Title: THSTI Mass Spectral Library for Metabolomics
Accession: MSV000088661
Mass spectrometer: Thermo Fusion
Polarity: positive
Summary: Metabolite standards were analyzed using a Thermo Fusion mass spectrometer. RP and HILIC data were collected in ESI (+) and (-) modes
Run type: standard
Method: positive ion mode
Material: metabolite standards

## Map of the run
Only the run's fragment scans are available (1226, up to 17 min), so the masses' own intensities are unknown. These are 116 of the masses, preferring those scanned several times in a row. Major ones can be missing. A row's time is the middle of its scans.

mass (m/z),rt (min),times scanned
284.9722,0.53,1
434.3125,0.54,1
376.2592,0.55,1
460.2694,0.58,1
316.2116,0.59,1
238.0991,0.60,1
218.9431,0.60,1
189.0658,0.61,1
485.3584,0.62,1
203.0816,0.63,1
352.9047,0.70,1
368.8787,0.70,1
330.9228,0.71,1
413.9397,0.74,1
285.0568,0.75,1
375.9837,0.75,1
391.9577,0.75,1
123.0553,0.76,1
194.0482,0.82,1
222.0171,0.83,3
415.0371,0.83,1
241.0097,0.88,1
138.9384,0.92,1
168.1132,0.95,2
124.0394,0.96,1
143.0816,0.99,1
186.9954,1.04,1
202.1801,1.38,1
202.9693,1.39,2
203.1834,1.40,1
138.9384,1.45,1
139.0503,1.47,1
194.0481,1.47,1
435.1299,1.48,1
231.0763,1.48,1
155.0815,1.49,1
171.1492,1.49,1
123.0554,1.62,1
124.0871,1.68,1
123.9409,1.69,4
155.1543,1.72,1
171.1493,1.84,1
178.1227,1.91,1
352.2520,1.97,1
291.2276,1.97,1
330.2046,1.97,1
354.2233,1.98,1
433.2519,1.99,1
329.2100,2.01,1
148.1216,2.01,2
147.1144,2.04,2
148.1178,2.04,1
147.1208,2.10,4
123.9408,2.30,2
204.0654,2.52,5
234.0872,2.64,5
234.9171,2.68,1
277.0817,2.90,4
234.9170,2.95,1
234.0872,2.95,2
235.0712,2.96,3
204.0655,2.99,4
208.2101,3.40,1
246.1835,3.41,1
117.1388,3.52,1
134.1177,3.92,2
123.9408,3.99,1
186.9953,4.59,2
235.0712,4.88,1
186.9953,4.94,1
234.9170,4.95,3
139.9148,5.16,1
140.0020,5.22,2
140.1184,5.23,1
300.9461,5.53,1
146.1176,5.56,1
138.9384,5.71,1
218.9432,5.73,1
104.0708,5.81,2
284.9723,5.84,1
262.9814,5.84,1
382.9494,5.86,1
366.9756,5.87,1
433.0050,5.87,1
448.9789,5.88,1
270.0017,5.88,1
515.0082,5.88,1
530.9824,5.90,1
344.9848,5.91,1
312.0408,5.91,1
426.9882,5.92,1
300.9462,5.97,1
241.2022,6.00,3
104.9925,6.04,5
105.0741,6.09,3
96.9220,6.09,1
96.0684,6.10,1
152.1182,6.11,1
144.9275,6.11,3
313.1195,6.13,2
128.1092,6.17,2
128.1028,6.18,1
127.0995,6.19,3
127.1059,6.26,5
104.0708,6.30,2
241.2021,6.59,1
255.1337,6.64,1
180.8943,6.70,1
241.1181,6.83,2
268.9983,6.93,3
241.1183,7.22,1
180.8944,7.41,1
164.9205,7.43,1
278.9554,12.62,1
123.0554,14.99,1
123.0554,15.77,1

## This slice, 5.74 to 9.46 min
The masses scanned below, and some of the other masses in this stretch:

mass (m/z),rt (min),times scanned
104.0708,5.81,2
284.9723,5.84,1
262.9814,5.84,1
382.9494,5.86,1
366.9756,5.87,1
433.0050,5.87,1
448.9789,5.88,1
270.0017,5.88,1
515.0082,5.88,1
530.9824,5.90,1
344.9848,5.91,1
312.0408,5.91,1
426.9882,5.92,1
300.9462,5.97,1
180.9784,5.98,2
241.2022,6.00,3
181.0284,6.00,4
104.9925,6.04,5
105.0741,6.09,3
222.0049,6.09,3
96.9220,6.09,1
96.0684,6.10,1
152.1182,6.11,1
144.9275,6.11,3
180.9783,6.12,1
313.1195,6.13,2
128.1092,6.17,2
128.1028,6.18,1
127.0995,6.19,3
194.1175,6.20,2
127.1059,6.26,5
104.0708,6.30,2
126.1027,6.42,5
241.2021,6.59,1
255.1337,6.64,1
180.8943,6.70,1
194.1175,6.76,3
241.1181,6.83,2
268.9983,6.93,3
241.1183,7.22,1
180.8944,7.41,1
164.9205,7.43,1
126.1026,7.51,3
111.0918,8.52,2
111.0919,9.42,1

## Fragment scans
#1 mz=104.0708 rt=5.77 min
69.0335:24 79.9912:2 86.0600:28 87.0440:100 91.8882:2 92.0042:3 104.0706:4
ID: Likely gamma-Aminobutyric acid, NCCCC(=O)O (C4H9NO2, [M+H]+).
Fragment ions:
- 69.0335 C4H5O+ (H2O + NH3 lost)
- 86.0600 C4H8NO+ (H2O lost)
- 87.0440 C4H7O2+ (NH3 lost)
- 104.0706 C4H10NO2+ (precursor)
Candidates for C4H9NO2 [M+H]+, with the chance of each:
- 75% gamma-Aminobutyric acid, NCCCC(=O)O
- 25% other

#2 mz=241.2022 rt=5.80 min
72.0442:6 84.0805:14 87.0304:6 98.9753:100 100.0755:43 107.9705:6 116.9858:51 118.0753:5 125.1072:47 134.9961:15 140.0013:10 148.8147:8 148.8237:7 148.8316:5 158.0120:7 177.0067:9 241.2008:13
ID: Ion formula probably C12H25N4O+. A better scan would help confirm this. Much of the strong signal is not assigned to this ion.

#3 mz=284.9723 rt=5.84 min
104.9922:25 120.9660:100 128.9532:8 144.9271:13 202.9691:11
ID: Reads as inorganic or metal-containing ion.

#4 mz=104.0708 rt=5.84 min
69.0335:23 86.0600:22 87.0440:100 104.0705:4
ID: Likely gamma-Aminobutyric acid, NCCCC(=O)O (C4H9NO2, [M+H]+).
Fragment ions:
- 69.0335 C4H5O+ (H2O + NH3 lost)
- 86.0600 C4H8NO+ (H2O lost)
- 87.0440 C4H7O2+ (NH3 lost)
- 104.0705 C4H10NO2+ (precursor)
Candidates for C4H9NO2 [M+H]+, with the chance of each:
- 75% gamma-Aminobutyric acid, NCCCC(=O)O
- 25% other

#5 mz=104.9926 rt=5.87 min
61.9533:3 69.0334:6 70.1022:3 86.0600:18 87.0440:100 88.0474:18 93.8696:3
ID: Not annotated.

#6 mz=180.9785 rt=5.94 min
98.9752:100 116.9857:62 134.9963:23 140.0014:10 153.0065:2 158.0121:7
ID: Reads as inorganic or metal-containing ion.

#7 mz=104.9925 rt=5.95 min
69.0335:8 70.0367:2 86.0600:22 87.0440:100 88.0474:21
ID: No confident match or formula.

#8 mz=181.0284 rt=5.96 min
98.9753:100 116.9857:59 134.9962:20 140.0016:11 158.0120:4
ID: Reads as calcium adduct ion (CaC6H9N2O2+).

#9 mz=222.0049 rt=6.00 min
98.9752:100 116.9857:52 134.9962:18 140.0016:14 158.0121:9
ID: Reads as calcium adduct ion (CaC6H9NO4Na+).

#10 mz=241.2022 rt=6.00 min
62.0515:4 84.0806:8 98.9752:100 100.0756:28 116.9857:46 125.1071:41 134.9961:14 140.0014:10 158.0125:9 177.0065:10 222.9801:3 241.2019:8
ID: Ion formula probably C12H25N4O+. A better scan would help confirm this. Much of the strong signal is not assigned to this ion.

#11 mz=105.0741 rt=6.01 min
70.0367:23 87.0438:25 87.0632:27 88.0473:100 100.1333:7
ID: Ion formula probably C4H10NO2+. What was isolated is the M+1 isotope of that ion.

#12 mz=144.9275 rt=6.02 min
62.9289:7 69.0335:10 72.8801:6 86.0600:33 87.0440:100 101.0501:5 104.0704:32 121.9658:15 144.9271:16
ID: Unknown.

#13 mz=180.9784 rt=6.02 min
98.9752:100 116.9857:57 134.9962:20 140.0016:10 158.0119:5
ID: Reads as inorganic or metal-containing ion.

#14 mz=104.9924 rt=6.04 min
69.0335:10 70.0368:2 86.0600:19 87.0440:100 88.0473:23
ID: Not annotated.

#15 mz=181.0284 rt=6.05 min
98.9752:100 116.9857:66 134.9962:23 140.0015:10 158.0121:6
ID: Reads as calcium adduct ion (CaC6H9N2O2+).

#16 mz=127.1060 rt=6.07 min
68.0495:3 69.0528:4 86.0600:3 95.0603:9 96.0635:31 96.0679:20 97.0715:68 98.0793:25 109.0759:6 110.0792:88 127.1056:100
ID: Precursor loses NH3 to 110.0792, CH5N to 96.0635.

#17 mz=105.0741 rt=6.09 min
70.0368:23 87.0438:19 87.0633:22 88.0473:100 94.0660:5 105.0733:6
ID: Ion formula probably C4H10NO2+. What was isolated is the M+1 isotope of that ion.

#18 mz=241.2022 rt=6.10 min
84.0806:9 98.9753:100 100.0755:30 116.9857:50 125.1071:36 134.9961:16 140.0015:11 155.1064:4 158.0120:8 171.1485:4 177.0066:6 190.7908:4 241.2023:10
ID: Ion formula probably C12H25N4O+. A better scan would help confirm this. Much of the strong signal is not assigned to this ion.

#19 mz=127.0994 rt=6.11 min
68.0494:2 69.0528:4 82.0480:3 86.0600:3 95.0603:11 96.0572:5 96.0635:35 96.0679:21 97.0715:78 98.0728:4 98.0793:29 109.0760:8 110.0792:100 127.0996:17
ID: Small ions: 95.0603 C5H7N2+.

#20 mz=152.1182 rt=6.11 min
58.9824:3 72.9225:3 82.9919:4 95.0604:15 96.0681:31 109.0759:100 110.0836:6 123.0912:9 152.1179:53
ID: Composition C8H14N3+; not identified further.
Fragment ions:
- 95.0604 C5H7N2+ (C3H7N lost)
- 109.0759 C6H9N2+ (C2H5N lost)
- 123.0912 C7H11N2+ (CH3N lost)
- 152.1179 C8H14N3+ (precursor)

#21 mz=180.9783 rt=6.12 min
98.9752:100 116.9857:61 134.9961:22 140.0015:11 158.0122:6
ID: Reads as inorganic or metal-containing ion.

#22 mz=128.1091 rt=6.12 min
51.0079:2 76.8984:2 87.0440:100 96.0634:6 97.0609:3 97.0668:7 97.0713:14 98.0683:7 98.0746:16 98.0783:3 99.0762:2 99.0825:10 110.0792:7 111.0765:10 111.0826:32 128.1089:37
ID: Precursor loses NH3 to 111.0826.

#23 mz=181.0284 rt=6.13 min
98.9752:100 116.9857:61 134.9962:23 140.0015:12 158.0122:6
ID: Reads as calcium adduct ion (CaC6H9N2O2+).

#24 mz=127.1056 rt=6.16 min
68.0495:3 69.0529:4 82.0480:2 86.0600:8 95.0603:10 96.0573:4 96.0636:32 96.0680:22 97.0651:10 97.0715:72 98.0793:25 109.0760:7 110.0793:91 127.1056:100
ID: Ion formula probably C6H12N3+. What was isolated is the M+1 isotope of that ion.

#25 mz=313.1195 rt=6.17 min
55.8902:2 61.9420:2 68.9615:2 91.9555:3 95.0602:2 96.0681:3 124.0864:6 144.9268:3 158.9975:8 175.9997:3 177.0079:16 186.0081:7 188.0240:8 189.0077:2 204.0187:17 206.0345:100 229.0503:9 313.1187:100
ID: Formula candidates: C15H22O5P+, score 0.13.

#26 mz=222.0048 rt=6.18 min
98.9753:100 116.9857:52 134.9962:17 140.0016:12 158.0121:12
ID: Reads as calcium adduct ion (CaC6H9NO4Na+).

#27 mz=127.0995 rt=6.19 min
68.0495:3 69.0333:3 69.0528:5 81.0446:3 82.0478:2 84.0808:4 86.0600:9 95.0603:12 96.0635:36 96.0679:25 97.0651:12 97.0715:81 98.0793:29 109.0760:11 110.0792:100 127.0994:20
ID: Small ions: 95.0603 C5H7N2+, 86.0600 C4H8NO+.

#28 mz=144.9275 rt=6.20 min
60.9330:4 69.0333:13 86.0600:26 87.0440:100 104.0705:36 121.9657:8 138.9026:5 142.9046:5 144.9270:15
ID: Unknown.

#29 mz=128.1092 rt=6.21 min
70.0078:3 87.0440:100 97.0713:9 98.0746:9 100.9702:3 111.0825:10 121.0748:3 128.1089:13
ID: Precursor loses NH3 to 111.0825.

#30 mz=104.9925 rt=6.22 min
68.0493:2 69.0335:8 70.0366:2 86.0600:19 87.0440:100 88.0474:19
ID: No annotation.

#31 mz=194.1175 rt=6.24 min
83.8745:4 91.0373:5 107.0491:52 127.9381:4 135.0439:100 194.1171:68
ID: Composition C11H16NO2+; not identified further.
Fragment ions:
- 107.0491 C7H7O+ (C4H9NO lost)
- 135.0439 C8H7O2+ (C3H9N lost)
- 194.1171 C11H16NO2+ (precursor)

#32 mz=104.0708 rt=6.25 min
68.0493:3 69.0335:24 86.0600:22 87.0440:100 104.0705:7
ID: Composition C4H10NO2+; not identified further.
Fragment ions:
- 69.0335 C4H5O+ (H2O + NH3 lost)
- 86.0600 C4H8NO+ (H2O lost)
- 87.0440 C4H7O2+ (NH3 lost)
- 104.0705 C4H10NO2+ (precursor)

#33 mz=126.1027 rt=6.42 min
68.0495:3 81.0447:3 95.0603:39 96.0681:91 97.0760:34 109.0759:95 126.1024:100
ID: [M+H]+, C6H11N3, Cn1cncc1CCN, 3-methylhistamine [level 2] No standard was run, so an isomer is possible.
Fragment ions:
- 68.0495 C4H6N+ (C2H6N2 lost)
- 81.0447 C4H5N2+ (C2H7N lost)
- 95.0603 C5H7N2+ (CH5N lost)
- 97.0760 C5H9N2+ (CH3N lost)
- 109.0759 C6H9N2+ (NH3 lost)
- 126.1024 C6H12N3+ (precursor)

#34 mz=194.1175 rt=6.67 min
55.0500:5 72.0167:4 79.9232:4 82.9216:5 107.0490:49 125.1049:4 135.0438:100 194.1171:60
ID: Composition C11H16NO2+; not identified further.
Fragment ions:
- 107.0490 C7H7O+ (C4H9NO lost)
- 135.0438 C8H7O2+ (C3H9N lost)
- 194.1171 C11H16NO2+ (precursor)

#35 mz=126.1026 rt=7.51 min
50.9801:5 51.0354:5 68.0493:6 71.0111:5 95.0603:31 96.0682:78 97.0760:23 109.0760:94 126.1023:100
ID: Level 2: 3-methylhistamine | C6H11N3 | [M+H]+ | Cn1cncc1CCN.
Fragment ions:
- 68.0493 C4H6N+ (C2H6N2 lost)
- 95.0603 C5H7N2+ (CH5N lost)
- 97.0760 C5H9N2+ (CH3N lost)
- 109.0760 C6H9N2+ (NH3 lost)
- 126.1023 C6H12N3+ (precursor)

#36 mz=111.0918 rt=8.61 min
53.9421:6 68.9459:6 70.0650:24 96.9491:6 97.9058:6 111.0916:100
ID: Composition C6H11N2+; not identified further.
Fragment ions:
- 70.0650 C4H8N+ (C2H3N lost)
- 111.0916 C6H11N2+ (precursor)

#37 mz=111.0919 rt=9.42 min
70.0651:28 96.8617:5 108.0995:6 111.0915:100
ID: Composition C6H11N2+; not identified further.
Fragment ions:
- 70.0651 C4H8N+ (C2H3N lost)
- 111.0915 C6H11N2+ (precursor)

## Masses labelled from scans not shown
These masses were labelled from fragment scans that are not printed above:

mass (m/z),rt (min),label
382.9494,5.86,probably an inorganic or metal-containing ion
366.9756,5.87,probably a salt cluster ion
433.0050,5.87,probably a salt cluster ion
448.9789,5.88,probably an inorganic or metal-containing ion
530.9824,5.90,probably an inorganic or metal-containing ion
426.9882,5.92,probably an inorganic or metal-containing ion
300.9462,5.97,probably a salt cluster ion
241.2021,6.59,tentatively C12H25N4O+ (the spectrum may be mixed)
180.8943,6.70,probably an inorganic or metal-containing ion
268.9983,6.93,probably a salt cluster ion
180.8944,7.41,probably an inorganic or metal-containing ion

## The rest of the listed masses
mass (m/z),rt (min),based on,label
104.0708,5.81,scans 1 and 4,"likely gamma-Aminobutyric acid, C4H9NO2 [M+H]+"
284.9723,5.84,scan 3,probably an inorganic or metal-containing ion
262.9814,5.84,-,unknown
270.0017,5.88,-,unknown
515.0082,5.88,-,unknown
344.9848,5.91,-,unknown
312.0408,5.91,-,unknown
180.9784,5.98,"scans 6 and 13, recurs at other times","probably an inorganic or metal-containing ion (perhaps background, or a peak's tail)"
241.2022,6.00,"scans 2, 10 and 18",tentatively C12H25N4O+ (the spectrum may be mixed)
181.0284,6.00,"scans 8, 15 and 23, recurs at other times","probably a calcium adduct ion (perhaps background, or a peak's tail)"
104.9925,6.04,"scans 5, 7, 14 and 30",unknown
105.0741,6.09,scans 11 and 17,perhaps an isotope peak of C4H10NO2+
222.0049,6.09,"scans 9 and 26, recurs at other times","probably a calcium adduct ion (perhaps background, or a peak's tail)"
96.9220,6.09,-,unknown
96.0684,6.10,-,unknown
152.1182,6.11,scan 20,C8H14N3+
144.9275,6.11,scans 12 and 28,unknown
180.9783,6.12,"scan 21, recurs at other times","probably an inorganic or metal-containing ion (perhaps background, or a peak's tail)"
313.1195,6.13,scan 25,unknown
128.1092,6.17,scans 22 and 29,unknown
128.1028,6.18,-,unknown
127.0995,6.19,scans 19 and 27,unknown
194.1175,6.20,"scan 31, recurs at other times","C11H16NO2+ (perhaps background, or a peak's tail)"
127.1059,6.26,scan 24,perhaps an isotope peak of C6H12N3+
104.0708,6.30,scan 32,C4H10NO2+
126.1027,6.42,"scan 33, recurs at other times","putatively 3-methylhistamine, C6H11N3 [M+H]+ (perhaps background, or a peak's tail)"
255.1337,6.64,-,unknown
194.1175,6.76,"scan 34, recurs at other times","C11H16NO2+ (perhaps background, or a peak's tail)"
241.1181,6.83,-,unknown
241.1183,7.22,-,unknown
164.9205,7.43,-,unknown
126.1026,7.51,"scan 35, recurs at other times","putatively 3-methylhistamine, C6H11N3 [M+H]+ (perhaps background, or a peak's tail)"
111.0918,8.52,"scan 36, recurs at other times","C6H11N2+ (perhaps background, or a peak's tail)"
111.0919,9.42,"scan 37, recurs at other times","C6H11N2+ (perhaps background, or a peak's tail)"